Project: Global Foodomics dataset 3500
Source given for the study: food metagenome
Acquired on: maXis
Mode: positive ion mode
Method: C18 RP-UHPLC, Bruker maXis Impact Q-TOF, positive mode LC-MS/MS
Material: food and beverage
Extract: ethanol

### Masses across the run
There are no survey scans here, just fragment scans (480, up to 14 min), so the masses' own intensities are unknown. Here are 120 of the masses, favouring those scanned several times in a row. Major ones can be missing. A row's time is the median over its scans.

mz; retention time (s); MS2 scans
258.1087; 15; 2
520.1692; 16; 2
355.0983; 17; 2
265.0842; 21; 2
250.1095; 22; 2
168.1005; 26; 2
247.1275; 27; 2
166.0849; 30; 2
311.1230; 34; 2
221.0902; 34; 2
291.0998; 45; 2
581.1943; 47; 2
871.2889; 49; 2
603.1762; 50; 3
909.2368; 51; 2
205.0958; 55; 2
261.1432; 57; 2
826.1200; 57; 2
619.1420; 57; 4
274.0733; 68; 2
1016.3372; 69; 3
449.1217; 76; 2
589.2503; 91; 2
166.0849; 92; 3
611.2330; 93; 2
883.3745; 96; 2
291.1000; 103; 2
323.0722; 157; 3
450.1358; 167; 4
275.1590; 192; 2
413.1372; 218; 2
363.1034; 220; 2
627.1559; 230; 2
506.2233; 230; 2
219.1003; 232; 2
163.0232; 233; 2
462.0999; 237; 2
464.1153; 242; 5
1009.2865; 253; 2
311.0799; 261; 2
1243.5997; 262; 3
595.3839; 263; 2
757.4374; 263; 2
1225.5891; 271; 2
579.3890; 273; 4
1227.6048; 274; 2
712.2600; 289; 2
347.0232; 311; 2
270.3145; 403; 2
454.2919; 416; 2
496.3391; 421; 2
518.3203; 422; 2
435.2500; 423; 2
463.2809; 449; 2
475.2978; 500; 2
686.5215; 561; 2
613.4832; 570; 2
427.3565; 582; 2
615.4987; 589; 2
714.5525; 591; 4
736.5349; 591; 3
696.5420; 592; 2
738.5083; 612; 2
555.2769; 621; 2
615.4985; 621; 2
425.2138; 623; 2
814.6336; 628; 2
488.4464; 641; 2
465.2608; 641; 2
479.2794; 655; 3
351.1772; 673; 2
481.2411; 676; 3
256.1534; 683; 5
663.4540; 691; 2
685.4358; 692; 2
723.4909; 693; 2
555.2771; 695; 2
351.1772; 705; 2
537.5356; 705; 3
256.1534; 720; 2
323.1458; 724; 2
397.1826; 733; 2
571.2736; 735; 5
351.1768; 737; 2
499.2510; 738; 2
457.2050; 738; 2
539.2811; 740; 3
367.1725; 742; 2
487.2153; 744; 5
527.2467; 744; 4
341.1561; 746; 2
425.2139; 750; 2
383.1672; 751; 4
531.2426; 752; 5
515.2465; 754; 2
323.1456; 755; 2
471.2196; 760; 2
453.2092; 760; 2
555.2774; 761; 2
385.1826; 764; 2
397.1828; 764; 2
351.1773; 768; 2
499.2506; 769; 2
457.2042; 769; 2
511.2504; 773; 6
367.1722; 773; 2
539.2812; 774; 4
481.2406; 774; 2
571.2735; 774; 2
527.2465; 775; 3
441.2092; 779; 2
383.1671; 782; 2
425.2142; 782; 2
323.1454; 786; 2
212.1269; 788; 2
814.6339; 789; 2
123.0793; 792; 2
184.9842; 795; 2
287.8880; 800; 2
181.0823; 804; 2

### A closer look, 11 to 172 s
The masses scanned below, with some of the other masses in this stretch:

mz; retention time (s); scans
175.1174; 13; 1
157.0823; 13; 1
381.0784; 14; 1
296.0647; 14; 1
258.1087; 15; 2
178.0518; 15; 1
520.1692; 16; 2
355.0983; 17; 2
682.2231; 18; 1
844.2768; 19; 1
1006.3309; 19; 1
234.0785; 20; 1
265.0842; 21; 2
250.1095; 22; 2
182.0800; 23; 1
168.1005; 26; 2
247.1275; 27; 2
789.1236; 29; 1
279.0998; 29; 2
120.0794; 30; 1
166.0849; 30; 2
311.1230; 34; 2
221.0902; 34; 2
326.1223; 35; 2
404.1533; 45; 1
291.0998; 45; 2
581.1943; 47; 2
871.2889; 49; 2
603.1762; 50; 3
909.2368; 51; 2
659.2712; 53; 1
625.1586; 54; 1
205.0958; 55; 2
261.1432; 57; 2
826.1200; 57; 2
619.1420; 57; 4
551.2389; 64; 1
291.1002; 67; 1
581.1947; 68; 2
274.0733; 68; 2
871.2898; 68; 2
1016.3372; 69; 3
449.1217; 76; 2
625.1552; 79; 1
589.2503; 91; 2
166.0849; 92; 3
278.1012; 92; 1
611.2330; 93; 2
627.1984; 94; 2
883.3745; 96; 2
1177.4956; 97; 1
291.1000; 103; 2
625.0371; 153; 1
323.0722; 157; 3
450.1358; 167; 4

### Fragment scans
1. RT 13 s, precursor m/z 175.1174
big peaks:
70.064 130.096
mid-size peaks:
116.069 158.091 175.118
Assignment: Composition C6H15N4O2+; not identified further. (p = 1.00). Class: Carboxylic acids and derivatives.
Fragment ions: 175.118 C6H15N4O2+ (precursor) | 158.091 C6H12N3O2+ (NH3 lost) | 130.096 C5H12N3O+ (CH3NO lost) | 116.069 C5H10NO2+ (CH5N3 lost) | 70.064 C4H8N+ (C2H7N3O2 lost)

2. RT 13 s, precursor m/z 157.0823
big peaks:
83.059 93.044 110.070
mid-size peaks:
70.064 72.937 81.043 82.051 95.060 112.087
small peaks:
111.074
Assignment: Low-mass fragments fit 95.060 C5H7N2+. Formula: undetermined. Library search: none.

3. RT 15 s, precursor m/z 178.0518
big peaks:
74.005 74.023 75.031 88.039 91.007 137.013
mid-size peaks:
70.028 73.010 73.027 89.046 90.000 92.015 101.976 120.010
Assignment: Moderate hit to 2-amino-3-prop-2-enylsulfinylpropanoic acid, C=CCS(=O)CC(N)C(=O)O; C6H11NO3S as [M+H]+. The formula is firmer than the structure.
Fragment ions: 120.010 C3H6NO2S+ (C3H6O lost) | 92.015 C2H6NOS+ (C4H6O2 lost) | 90.000 C2H4NOS+ (C4H8O2 lost) | 88.039 C3H6NO2+ (C3H6OS lost) | 74.023 C2H4NO2+ (C4H8OS lost) | 74.005 C2H4NS+ (C4H8O3 lost) | 73.027 C3H5O2+ (C3H7NOS lost) | 73.010 C3H5S+ (C3H7NO3 lost) | 70.028 C3H4NO+ (C3H8O2S lost)

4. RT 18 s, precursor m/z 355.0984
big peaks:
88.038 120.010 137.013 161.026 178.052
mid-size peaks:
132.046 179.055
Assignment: Appears at about the same time as scan 3, and together they fit one molecule, C6H11NO3S, as [M+H]+ there and [2M+H]+ here. [2M+H]+ of C6H11NO3S; best candidate, uncertain: 2-amino-3-prop-2-enylsulfinylpropanoic acid, C=CC[S+]([O-])CC(N)C(=O)O. Another ion of the same compound would help confirm this. (p = 0.52).
Fragment ions: 178.052 C6H12NO3S+ (C6H11NO3S lost) | 161.026 C6H9O3S+ (C6H14N2O3S lost) | 132.046 C5H10NOS+ | 120.010 C3H6NO2S+ | 88.038 C3H6NO2+

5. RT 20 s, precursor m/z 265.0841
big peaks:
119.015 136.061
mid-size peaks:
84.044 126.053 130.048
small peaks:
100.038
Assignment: [M+H]+ of C9H16N2O5S; best candidate, uncertain: Glutamyl-S-methylcysteine, CSCC(NC(=O)CCC(N)C(=O)O)C(=O)O. (p = 0.68).
Fragment ions: 136.061 C4H10NO4+ (C5H7NOS lost) | 130.048 C5H8NO3+ (C4H9NO2S lost) | 126.053 C6H8NO2+ (C3H9NO3S lost) | 119.015 C4H7O2S+ (C5H10N2O3 lost) | 100.038 C4H6NO2+ (C5H11NO3S lost) | 84.044 C4H6NO+ (C5H11NO4S lost)
Possible structures for C9H16N2O5S [M+H]+ (probability): Glutamyl-S-methylcysteine, CSCC(NC(=O)CCC(N)C(=O)O)C(=O)O (0.68) | other (0.32)

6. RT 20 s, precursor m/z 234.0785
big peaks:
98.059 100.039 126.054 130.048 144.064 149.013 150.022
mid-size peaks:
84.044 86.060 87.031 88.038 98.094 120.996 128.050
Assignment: Tentative formulas, best first: C9H16NO4S+ 0.89. If right, neutral C9H15NO4S, [M+H]+. Assuming C9H16NO4S+: assigned product ions: 150.022 C4H8NO3S+, 144.064 C6H10NO3+, 130.048 C5H8NO3+, 126.054 C6H8NO2+, 100.039 C4H6NO2+, 98.094 C6H12N+, 98.059 C5H8NO+, 88.038 C3H6NO2+, 86.060 C4H8NO+, 84.044 C4H6NO+. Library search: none.

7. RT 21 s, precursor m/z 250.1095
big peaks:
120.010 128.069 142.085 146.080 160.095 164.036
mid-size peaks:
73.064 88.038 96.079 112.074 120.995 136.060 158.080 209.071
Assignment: Best ion formula, uncertain: C10H20NO4S+. (p = 0.54).
Fragment ions: 164.036 C5H10NO3S+ (C5H10O lost) | 160.095 C7H14NO3+ (C3H6OS lost) | 158.080 C7H12NO3+ (C3H8OS lost) | 146.080 C6H12NO3+ (C4H8OS lost) | 142.085 C7H12NO2+ (C3H8O2S lost) | 136.060 C4H10NO4+ (C6H10S lost) | 128.069 C6H10NO2+ (C4H10O2S lost) | 120.995 C3H5O3S+ (C7H15NO lost) | 120.010 C3H6NO2S+ (C7H14O2 lost) | 112.074 C6H10NO+ (C4H10O3S lost) | 96.079 C6H10N+ (C4H10O4S lost) | 88.038 C3H6NO2+ (C7H14O2S lost) | 73.064 C4H9O+ (C6H11NO3S lost)

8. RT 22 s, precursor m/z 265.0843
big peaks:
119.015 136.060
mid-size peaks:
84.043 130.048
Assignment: [M+H]+ of C9H16N2O5S; best candidate, uncertain: Glutamyl-S-methylcysteine, CSCC(NC(=O)CCC(N)C(=O)O)C(=O)O. (p = 0.68).
Fragment ions: 136.060 C4H10NO4+ (C5H7NOS lost) | 130.048 C5H8NO3+ (C4H9NO2S lost) | 119.015 C4H7O2S+ (C5H10N2O3 lost) | 84.043 C4H6NO+ (C5H11NO4S lost)
Possible structures for C9H16N2O5S [M+H]+ (probability): Glutamyl-S-methylcysteine, CSCC(NC(=O)CCC(N)C(=O)O)C(=O)O (0.68) | other (0.32)

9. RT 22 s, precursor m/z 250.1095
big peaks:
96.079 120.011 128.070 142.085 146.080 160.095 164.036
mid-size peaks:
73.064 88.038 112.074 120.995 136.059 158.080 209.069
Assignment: Best ion formula, uncertain: C10H20NO4S+. (p = 0.54).
Fragment ions: 164.036 C5H10NO3S+ (C5H10O lost) | 160.095 C7H14NO3+ (C3H6OS lost) | 158.080 C7H12NO3+ (C3H8OS lost) | 146.080 C6H12NO3+ (C4H8OS lost) | 142.085 C7H12NO2+ (C3H8O2S lost) | 136.059 C4H10NO4+ (C6H10S lost) | 128.070 C6H10NO2+ (C4H10O2S lost) | 120.995 C3H5O3S+ (C7H15NO lost) | 120.011 C3H6NO2S+ (C7H14O2 lost) | 112.074 C6H10NO+ (C4H10O3S lost) | 96.079 C6H10N+ (C4H10O4S lost) | 88.038 C3H6NO2+ (C7H14O2S lost) | 73.064 C4H9O+ (C6H11NO3S lost)

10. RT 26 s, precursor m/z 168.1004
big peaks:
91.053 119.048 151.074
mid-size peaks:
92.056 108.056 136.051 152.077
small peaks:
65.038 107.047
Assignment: [M+H]+ of 3-methoxytyramine (C9H13NO2); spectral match. COc1cc(CCN)ccc1O.
Fragment ions: 151.074 C9H11O2+ (NH3 lost) | 119.048 C8H7O+ | 107.047 C7H7O+ hydroxybenzyl | 91.053 C7H7+ benzyl/tropylium | 65.038 C5H5+ (C4H9NO2 lost)

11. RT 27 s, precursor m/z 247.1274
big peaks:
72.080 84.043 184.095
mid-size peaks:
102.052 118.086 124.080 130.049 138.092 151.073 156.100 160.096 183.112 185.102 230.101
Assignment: [M+H]+ of C10H18N2O5; best candidate, uncertain: gamma-glutamylvaline, CC(C)C(NC(=O)CCC(N)C(=O)O)C(=O)O. (p = 0.55). Class: Carboxylic acids and derivatives.
Fragment ions: 230.101 C10H16NO5+ (NH3 lost) | 184.095 C9H14NO3+ (CH5NO2 lost) | 183.112 C9H15N2O2+ (CH2O2 + H2O lost) | 160.096 C7H14NO3+ (C3H5NO2 lost) | 156.100 C8H14NO2+ (C2H5NO3 lost) | 151.073 C9H11O2+ | 138.092 C8H12NO+ (C2H7NO4 lost) | 130.049 C5H8NO3+ (C5H11NO2 lost) | 118.086 C5H12NO2+ (C5H7NO3 lost) | 102.052 C4H8NO2+ (C6H11NO3 lost) | 84.043 C4H6NO+ (C6H13NO4 lost) | 72.080 C4H10N+ (C6H9NO5 lost)
Possible structures for C10H18N2O5 [M+H]+ (probability): gamma-glutamylvaline, CC(C)C(NC(=O)CCC(N)C(=O)O)C(=O)O (0.55) | 2-amino-5-[[(1S)-1-carboxybutyl]amino]-5-oxopentanoic acid, CCCC(NC(=O)CCC(N)C(=O)O)C(=O)O (0.04) | H-glu-val-oh, CC(C)C(NC(=O)C(N)CCC(=O)O)C(=O)O (0.03) | other (0.38)

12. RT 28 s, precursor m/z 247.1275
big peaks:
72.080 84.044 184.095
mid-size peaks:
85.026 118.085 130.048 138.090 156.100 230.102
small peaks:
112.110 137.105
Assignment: [M+H]+ of C10H18N2O5; best candidate, uncertain: gamma-glutamylvaline, CC(C)C(NC(=O)CCC(N)C(=O)O)C(=O)O. (p = 0.55). Class: Carboxylic acids and derivatives.
Fragment ions: 230.102 C10H16NO5+ (NH3 lost) | 184.095 C9H14NO3+ (CH5NO2 lost) | 156.100 C8H14NO2+ (C2H5NO3 lost) | 138.090 C8H12NO+ (C2H7NO4 lost) | 137.105 C8H13N2+ (C2H6O5 lost) | 130.048 C5H8NO3+ (C5H11NO2 lost) | 118.085 C5H12NO2+ (C5H7NO3 lost) | 112.110 C7H14N+ (C3H5NO5 lost) | 85.026 C4H5O2+ (C6H14N2O3 lost) | 84.044 C4H6NO+ (C6H13NO4 lost) | 72.080 C4H10N+ (C6H9NO5 lost)
Possible structures for C10H18N2O5 [M+H]+ (probability): gamma-glutamylvaline, CC(C)C(NC(=O)CCC(N)C(=O)O)C(=O)O (0.55) | 2-amino-5-[[(1S)-1-carboxybutyl]amino]-5-oxopentanoic acid, CCCC(NC(=O)CCC(N)C(=O)O)C(=O)O (0.04) | H-glu-val-oh, CC(C)C(NC(=O)C(N)CCC(=O)O)C(=O)O (0.03) | other (0.38)

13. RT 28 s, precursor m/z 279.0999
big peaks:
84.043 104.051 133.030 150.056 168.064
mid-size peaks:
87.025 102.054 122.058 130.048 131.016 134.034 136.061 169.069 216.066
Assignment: C10H18N2O5S, [M+H]+: gamma-Glutamylmethionine or an isomer (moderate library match). CSCCC(NC(=O)CCC(N)C(=O)O)C(=O)O.
Fragment ions: 216.066 C9H14NO3S+ (CH5NO2 lost) | 168.064 C8H10NO3+ | 150.056 C5H12NO2S+ (C5H7NO3 lost) | 133.030 C5H9O2S+ (C5H10N2O3 lost) | 131.016 C5H7O2S+ (C5H12N2O3 lost) | 130.048 C5H8NO3+ (C5H11NO2S lost) | 122.058 C7H8NO+ | 104.051 C4H10NS+ (C6H9NO5 lost) | 102.054 C4H8NO2+ (C6H11NO3S lost) | 87.025 C4H7S+ (C6H12N2O5 lost) | 84.043 C4H6NO+ (C6H13NO4S lost)

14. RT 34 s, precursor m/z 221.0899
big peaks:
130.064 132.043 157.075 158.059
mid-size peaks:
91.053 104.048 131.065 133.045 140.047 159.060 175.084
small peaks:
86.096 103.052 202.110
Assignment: Likely formula C11H12N2O3 ([M+H]+, ion C11H13N2O3+). (p = 0.99).
Fragment ions: 175.084 C10H11N2O+ (CH2O2 lost) | 158.059 C10H8NO+ (CH5NO2 lost) | 157.075 C10H9N2+ (CH2O2 + H2O lost) | 140.047 C10H6N+ | 132.043 C8H6NO+ (C3H7NO2 lost) | 130.064 C9H8N+ (C2H5NO3 lost) | 104.048 C7H6N+ (C4H7NO3 lost) | 103.052 C8H7+ (C3H6N2O3 lost) | 91.053 C7H7+ (C4H6N2O3 lost)
Possible structures for C11H12N2O3 [M+H]+ (probability): Oxindolylalanine, NC(CC1C(=O)Nc2ccccc21)C(=O)O (0.39) | 2-amino-3-(3-hydroxyindol-3-yl)propanoic acid, NC(CC1(O)C=Nc2ccccc21)C(=O)O (0.05) | 2-(3-amino-2-oxo-3,4-dihydro-1H-quinolin-4-yl)acetic acid, NC1C(=O)Nc2ccccc2C1CC(=O)O (0.04) | NC1CC2(O)C(O)c3ccccc3N2C1=O (in silico) (0.03) | other (0.49)

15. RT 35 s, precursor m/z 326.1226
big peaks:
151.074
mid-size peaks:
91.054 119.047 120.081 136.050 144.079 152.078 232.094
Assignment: Formula: undetermined. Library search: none.

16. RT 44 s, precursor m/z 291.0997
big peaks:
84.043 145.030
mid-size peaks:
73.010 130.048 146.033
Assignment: Putatively Glutamyl-S-allylcysteine (C11H18N2O5S, [M+H]+): C=CCSCC(NC(=O)CCC(N)C(=O)O)C(=O)O Stereochemistry is not determined.
Fragment ions: 145.030 C6H9O2S+ (piece *C(CSCC=C)C(=O)O) | 130.048 C5H8NO3+ (piece *C(=O)CCC(N)C(=O)O) | 84.043 C4H6NO+ | 73.010 C3H5S+

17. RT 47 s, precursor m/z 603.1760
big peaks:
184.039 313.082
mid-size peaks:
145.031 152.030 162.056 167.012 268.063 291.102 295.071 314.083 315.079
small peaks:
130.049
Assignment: Comes out with scan 16, and together they fit one molecule, C11H18N2O5S, as [M+H]+ there and [2M+Na]+ here. So this ion is probably C22H36N4NaO10S2+.
Fragment ions: 162.056 C6H12NO2S+ | 130.049 C5H8NO3+

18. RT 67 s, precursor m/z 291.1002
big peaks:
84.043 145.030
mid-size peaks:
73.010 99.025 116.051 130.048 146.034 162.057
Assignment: Composition C11H19N2O5S+; not identified further. (p = 1.00). Class: Carboxylic acids and derivatives.
Fragment ions: 162.057 C6H12NO2S+ (C5H7NO3 lost) | 145.030 C6H9O2S+ (C5H10N2O3 lost) | 130.048 C5H8NO3+ (C6H11NO2S lost) | 116.051 C5H10NS+ (C6H9NO5 lost) | 99.025 C5H7S+ (C6H12N2O5 lost) | 84.043 C4H6NO+ | 73.010 C3H5S+

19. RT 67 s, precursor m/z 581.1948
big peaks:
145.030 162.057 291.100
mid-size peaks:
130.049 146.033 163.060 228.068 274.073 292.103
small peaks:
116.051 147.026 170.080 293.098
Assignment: Composition C22H37N4O10S2+; not identified further. (p = 0.95). Class: Carboxylic acids and derivatives.
Fragment ions: 170.080 C8H12NO3+ | 162.057 C6H12NO2S+ | 145.030 C6H9O2S+ | 130.049 C5H8NO3+ | 116.051 C5H10NS+

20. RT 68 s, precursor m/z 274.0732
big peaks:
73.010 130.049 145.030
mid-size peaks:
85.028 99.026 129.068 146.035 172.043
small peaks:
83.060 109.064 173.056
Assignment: Composition C11H16NO5S+; not identified further. (p = 0.99). Class: Carboxylic acids and derivatives.
Fragment ions: 172.043 C7H10NO2S+ (C4H6O3 lost) | 145.030 C6H9O2S+ (C5H7NO3 lost) | 130.049 C5H8NO3+ (C6H8O2S lost) | 129.068 C10H9+ | 109.064 C7H9O+ (C4H7NO4S lost) | 99.026 C5H7S+ (C6H9NO5 lost) | 85.028 C4H5O2+ (C7H11NO3S lost) | 73.010 C3H5S+
Possible structures for C11H15NO5S [M+H]+ (probability): C=CCSCC(NC(=O)C1CCC(=O)O1)C(=O)O (in silico) (0.13) | C=CCSCC(NC(=O)CCC(=O)C=O)C(=O)O (in silico) (0.03) | other (0.84)

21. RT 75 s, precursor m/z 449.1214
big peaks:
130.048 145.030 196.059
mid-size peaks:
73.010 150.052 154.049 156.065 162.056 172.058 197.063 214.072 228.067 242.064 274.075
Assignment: Formula: undetermined. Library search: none.

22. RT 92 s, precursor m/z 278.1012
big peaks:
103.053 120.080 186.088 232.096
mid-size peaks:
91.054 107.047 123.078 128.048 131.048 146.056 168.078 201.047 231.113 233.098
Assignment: Composition C14H16NO5+; not identified further. (p = 1.00).
Fragment ions: 232.096 C13H14NO3+ (CH2O2 lost) | 186.088 C12H12NO+ (C2H4O4 lost) | 168.078 C12H10N+ (C2H6O5 lost) | 131.048 C9H7O+ (C5H9NO4 lost) | 128.048 C9H6N+ (C5H10O5 lost) | 123.078 C8H11O+ (C6H5NO4 lost) | 120.080 C8H10N+ (C6H6O5 lost) | 107.047 C7H7O+ (C7H9NO4 lost) | 103.053 C8H7+ (C6H9NO5 lost) | 91.054 C7H7+ (C7H9NO5 lost)

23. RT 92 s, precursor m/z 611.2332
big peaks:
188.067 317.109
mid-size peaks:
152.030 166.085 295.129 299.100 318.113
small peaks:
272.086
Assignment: Composition C28H36N4NaO10+; not identified further. (p = 0.98).
Fragment ions: 166.085 C9H12NO2+

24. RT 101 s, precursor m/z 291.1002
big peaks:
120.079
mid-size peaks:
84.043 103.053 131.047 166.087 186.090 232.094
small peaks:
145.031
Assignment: [M+H]+ of C11H18N2O5S; best candidate, uncertain: CC=CSCC(NC(=O)CCC(N)C(=O)O)C(=O)O. This scan alone may not settle the call. (p = 0.54).
Fragment ions: 166.087 C6H16NO2S+ (C5H3NO3 lost) | 145.031 C6H9O2S+ (C5H10N2O3 lost) | 131.047 C9H7O+ | 120.079 C8H10N+ (C3H9NO5S lost) | 103.053 C8H7+ | 84.043 C4H6NO+
Possible structures for C11H18N2O5S [M+H]+ (probability): CC=CSCC(NC(=O)CCC(N)C(=O)O)C(=O)O (0.54) | other (0.46)

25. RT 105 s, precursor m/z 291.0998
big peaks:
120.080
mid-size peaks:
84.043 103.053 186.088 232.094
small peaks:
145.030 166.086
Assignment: [M+H]+ of C11H18N2O5S; best candidate, uncertain: CC=CSCC(NC(=O)CCC(N)C(=O)O)C(=O)O. This scan alone may not settle the call. (p = 0.52).
Fragment ions: 166.086 C9H12NO2+ (C2H7NO3S lost) | 145.030 C6H9O2S+ (C5H10N2O3 lost) | 120.080 C8H10N+ (C3H9NO5S lost) | 103.053 C8H7+ | 84.043 C4H6NO+
Possible structures for C11H18N2O5S [M+H]+ (probability): CC=CSCC(NC(=O)CCC(N)C(=O)O)C(=O)O (0.52) | other (0.48)

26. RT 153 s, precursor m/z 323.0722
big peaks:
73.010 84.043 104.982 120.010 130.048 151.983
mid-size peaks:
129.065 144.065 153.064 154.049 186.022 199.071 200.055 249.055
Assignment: [M+H]+ of C11H18N2O5S2; best candidate, uncertain: gamma-glutamyl-S-allylmercaptocysteine, C=CCSSCC(NC(=O)CCC(N)C(=O)O)C(=O)O. (p = 0.67). Class: Carboxylic acids and derivatives.
Fragment ions: 154.049 C7H8NO3+ (C4H11NO2S2 lost) | 153.064 C7H9N2O2+ (C4H10O3S2 lost) | 151.983 C3H6NO2S2+ (C8H13NO3 lost) | 144.065 C6H10NO3+ (C5H9NO2S2 lost) | 130.048 C5H8NO3+ (C6H11NO2S2 lost) | 129.065 C5H9N2O2+ (C6H10O3S2 lost) | 120.010 C3H6NO2S+ | 84.043 C4H6NO+ | 73.010 C3H5S+
Possible structures for C11H18N2O5S2 [M+H]+ (probability): gamma-glutamyl-S-allylmercaptocysteine, C=CCSSCC(NC(=O)CCC(N)C(=O)O)C(=O)O (0.67) | other (0.33)

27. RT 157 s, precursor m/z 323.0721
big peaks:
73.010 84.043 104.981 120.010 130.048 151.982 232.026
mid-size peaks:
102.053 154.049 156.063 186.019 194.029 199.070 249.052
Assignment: [M+H]+ of C11H18N2O5S2; best candidate, uncertain: gamma-glutamyl-S-allylmercaptocysteine, C=CCSSCC(NC(=O)CCC(N)C(=O)O)C(=O)O. (p = 0.67).
Fragment ions: 249.052 C8H13N2O5S+ (C3H6S lost) | 199.070 C8H11N2O4+ (C3H8OS2 lost) | 194.029 C6H12NO2S2+ (C5H7NO3 lost) | 186.019 C7H8NO3S+ (C4H11NO2S lost) | 156.063 C7H10NO3+ (C4H9NO2S2 lost) | 154.049 C7H8NO3+ (C4H11NO2S2 lost) | 151.982 C3H6NO2S2+ (C8H13NO3 lost) | 130.048 C5H8NO3+ (C6H11NO2S2 lost) | 120.010 C3H6NO2S+ | 102.053 C4H8NO2+ | 84.043 C4H6NO+ | 73.010 C3H5S+
Possible structures for C11H18N2O5S2 [M+H]+ (probability): gamma-glutamyl-S-allylmercaptocysteine, C=CCSSCC(NC(=O)CCC(N)C(=O)O)C(=O)O (0.67) | other (0.33)

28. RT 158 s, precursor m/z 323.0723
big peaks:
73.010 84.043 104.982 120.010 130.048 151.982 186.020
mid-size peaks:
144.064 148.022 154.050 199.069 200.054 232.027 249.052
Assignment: [M+H]+ of C11H18N2O5S2; best candidate, uncertain: gamma-glutamyl-S-allylmercaptocysteine, C=CCSSCC(NC(=O)CCC(N)C(=O)O)C(=O)O. (p = 0.68).
Fragment ions: 249.052 C8H13N2O5S+ (C3H6S lost) | 199.069 C8H11N2O4+ (C3H8OS2 lost) | 186.020 C7H8NO3S+ (C4H11NO2S lost) | 151.982 C3H6NO2S2+ (C8H13NO3 lost) | 144.064 C6H10NO3+ (C5H9NO2S2 lost) | 130.048 C5H8NO3+ (C6H11NO2S2 lost) | 120.010 C3H6NO2S+ | 84.043 C4H6NO+ | 73.010 C3H5S+
Possible structures for C11H18N2O5S2 [M+H]+ (probability): gamma-glutamyl-S-allylmercaptocysteine, C=CCSSCC(NC(=O)CCC(N)C(=O)O)C(=O)O (0.68) | other (0.32)

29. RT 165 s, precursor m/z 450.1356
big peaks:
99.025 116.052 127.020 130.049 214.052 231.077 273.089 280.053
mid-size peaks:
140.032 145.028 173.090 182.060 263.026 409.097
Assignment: Tentatively CC=CSCC(NC(=O)CCC(N)C(=O)O)C(=O)NC(CS(=O)C=CC)C(=O)O or a related isomer (C17H27N3O7S2, [M+H]+). (p = 0.51).
Fragment ions: 182.060 C9H12NOS+ | 173.090 C7H13N2O3+ | 145.028 C9H5O2+ | 140.032 C6H6NO3+ | 130.049 C5H8NO3+ | 127.020 C6H7OS+ | 116.052 C5H10NS+ | 99.025 C5H7S+

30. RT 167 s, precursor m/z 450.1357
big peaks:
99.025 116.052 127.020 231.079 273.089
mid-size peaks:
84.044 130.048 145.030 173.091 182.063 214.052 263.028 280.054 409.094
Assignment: Tentatively CC=CSCC(NC(=O)CCC(N)C(=O)O)C(=O)NC(CS(=O)C=CC)C(=O)O or a related isomer (C17H27N3O7S2, [M+H]+). (p = 0.51). Class: Carboxylic acids and derivatives.
Fragment ions: 280.054 C8H14N3O6S+ (C9H14OS lost) | 263.028 C8H11N2O6S+ (C9H17NOS lost) | 173.091 C7H13N2O3+ | 145.030 C6H9O2S+ | 130.048 C5H8NO3+ | 127.020 C6H7OS+ | 116.052 C5H10NS+ | 99.025 C5H7S+ | 84.044 C4H6NO+

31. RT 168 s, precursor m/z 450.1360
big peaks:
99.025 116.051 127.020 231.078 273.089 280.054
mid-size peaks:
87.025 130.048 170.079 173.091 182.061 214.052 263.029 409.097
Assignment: Tentatively CC=CSCC(NC(=O)CCC(N)C(=O)O)C(=O)NC(CS(=O)C=CC)C(=O)O or a related isomer (C17H27N3O7S2, [M+H]+). (p = 0.51). Class: Carboxylic acids and derivatives.
Fragment ions: 263.029 C8H11N2O6S+ (C9H17NOS lost) | 214.052 C9H12NO3S+ | 182.061 C9H12NOS+ | 173.091 C7H13N2O3+ | 170.079 C8H12NO3+ | 130.048 C5H8NO3+ | 127.020 C6H7OS+ | 116.051 C5H10NS+ | 99.025 C5H7S+ | 87.025 C4H7S+

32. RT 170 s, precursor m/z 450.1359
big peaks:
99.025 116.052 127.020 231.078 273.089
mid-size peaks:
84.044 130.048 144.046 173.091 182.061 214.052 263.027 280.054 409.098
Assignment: Tentatively CC=CSCC(NC(=O)CCC(N)C(=O)O)C(=O)NC(CS(=O)C=CC)C(=O)O or a related isomer (C17H27N3O7S2, [M+H]+). (p = 0.51).
Fragment ions: 280.054 C8H14N3O6S+ (C9H14OS lost) | 182.061 C9H12NOS+ | 173.091 C7H13N2O3+ | 144.046 C6H10NOS+ | 130.048 C5H8NO3+ | 127.020 C6H7OS+ | 116.052 C5H10NS+ | 99.025 C5H7S+ | 84.044 C4H6NO+

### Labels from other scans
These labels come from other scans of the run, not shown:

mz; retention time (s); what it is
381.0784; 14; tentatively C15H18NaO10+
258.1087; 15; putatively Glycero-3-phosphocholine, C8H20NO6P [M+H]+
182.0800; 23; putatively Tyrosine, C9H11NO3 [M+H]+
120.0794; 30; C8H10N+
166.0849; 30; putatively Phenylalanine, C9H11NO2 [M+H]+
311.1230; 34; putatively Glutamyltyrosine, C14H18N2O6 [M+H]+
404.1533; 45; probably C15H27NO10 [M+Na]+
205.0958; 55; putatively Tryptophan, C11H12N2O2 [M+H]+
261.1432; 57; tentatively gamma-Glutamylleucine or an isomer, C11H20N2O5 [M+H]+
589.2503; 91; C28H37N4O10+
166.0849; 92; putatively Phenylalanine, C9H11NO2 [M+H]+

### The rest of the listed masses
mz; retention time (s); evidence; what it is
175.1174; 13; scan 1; C6H15N4O2+
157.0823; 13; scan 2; unknown
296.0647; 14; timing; probably [M+K]+ of the molecule that gives 258.1087 (putatively Glycero-3-phosphocholine)
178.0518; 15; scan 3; tentatively 2-amino-3-prop-2-enylsulfinylpropanoic acid or an isomer, C6H11NO3S [M+H]+
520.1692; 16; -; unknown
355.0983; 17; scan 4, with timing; probably [2M+H]+ of the molecule that gives 178.0518 (tentatively 2-amino-3-prop-2-enylsulfinylpropanoic acid or an isomer)
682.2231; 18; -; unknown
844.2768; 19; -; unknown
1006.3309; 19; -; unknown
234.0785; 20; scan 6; unknown
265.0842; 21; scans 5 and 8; tentatively Glutamyl-S-methylcysteine, C9H16N2O5S [M+H]+
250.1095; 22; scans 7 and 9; tentatively C10H20NO4S+
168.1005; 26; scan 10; putatively 3-methoxytyramine, C9H13NO2 [M+H]+
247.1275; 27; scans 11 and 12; tentatively gamma-glutamylvaline, C10H18N2O5 [M+H]+
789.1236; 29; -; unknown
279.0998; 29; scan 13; tentatively gamma-Glutamylmethionine or an isomer, C10H18N2O5S [M+H]+
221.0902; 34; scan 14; probably C11H12N2O3 [M+H]+
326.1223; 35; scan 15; unknown
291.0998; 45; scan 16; putatively Glutamyl-S-allylcysteine, C11H18N2O5S [M+H]+
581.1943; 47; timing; probably [2M+H]+ of the molecule that gives 291.0998 (putatively Glutamyl-S-allylcysteine)
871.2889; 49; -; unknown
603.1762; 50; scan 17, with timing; probably [2M+Na]+ of the molecule that gives 291.0998 (putatively Glutamyl-S-allylcysteine)
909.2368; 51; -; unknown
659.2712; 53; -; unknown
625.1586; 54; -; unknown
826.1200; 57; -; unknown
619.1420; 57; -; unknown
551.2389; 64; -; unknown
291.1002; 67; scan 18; C11H19N2O5S+
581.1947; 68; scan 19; C22H37N4O10S2+
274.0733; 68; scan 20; C11H16NO5S+
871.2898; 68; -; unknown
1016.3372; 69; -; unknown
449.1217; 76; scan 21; unknown
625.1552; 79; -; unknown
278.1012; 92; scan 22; C14H16NO5+
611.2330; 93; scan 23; C28H36N4NaO10+
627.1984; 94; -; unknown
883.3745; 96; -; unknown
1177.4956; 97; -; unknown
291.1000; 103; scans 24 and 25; tentatively CC=CSCC(NC(=O)CCC(N)C(=O)O)C(=O)O, C11H18N2O5S [M+H]+
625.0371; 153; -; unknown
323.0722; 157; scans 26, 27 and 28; tentatively gamma-glutamyl-S-allylmercaptocysteine, C11H18N2O5S2 [M+H]+
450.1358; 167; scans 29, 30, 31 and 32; tentatively CC=CSCC(NC(=O)CCC(N)C(=O)O)C(=O)NC(CS(=O)C=CC)C(=O)O or an isomer, C17H27N3O7S2 [M+H]+

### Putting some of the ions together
- At 15 s, 2 masses probably come from one molecule, putatively Glycero-3-phosphocholine (C8H20NO6P): 258.1087 [M+H]+ and 296.0647 [M+K]+.
- At 15 s, 2 masses probably come from one molecule, tentatively 2-amino-3-prop-2-enylsulfinylpropanoic acid or an isomer (C6H11NO3S): 178.0518 [M+H]+ and 355.0983 [2M+H]+.
- At 45 s, 3 masses probably come from one molecule, putatively Glutamyl-S-allylcysteine (C11H18N2O5S): 291.0998 [M+H]+, 581.1943 [2M+H]+ and 603.1762 [2M+Na]+.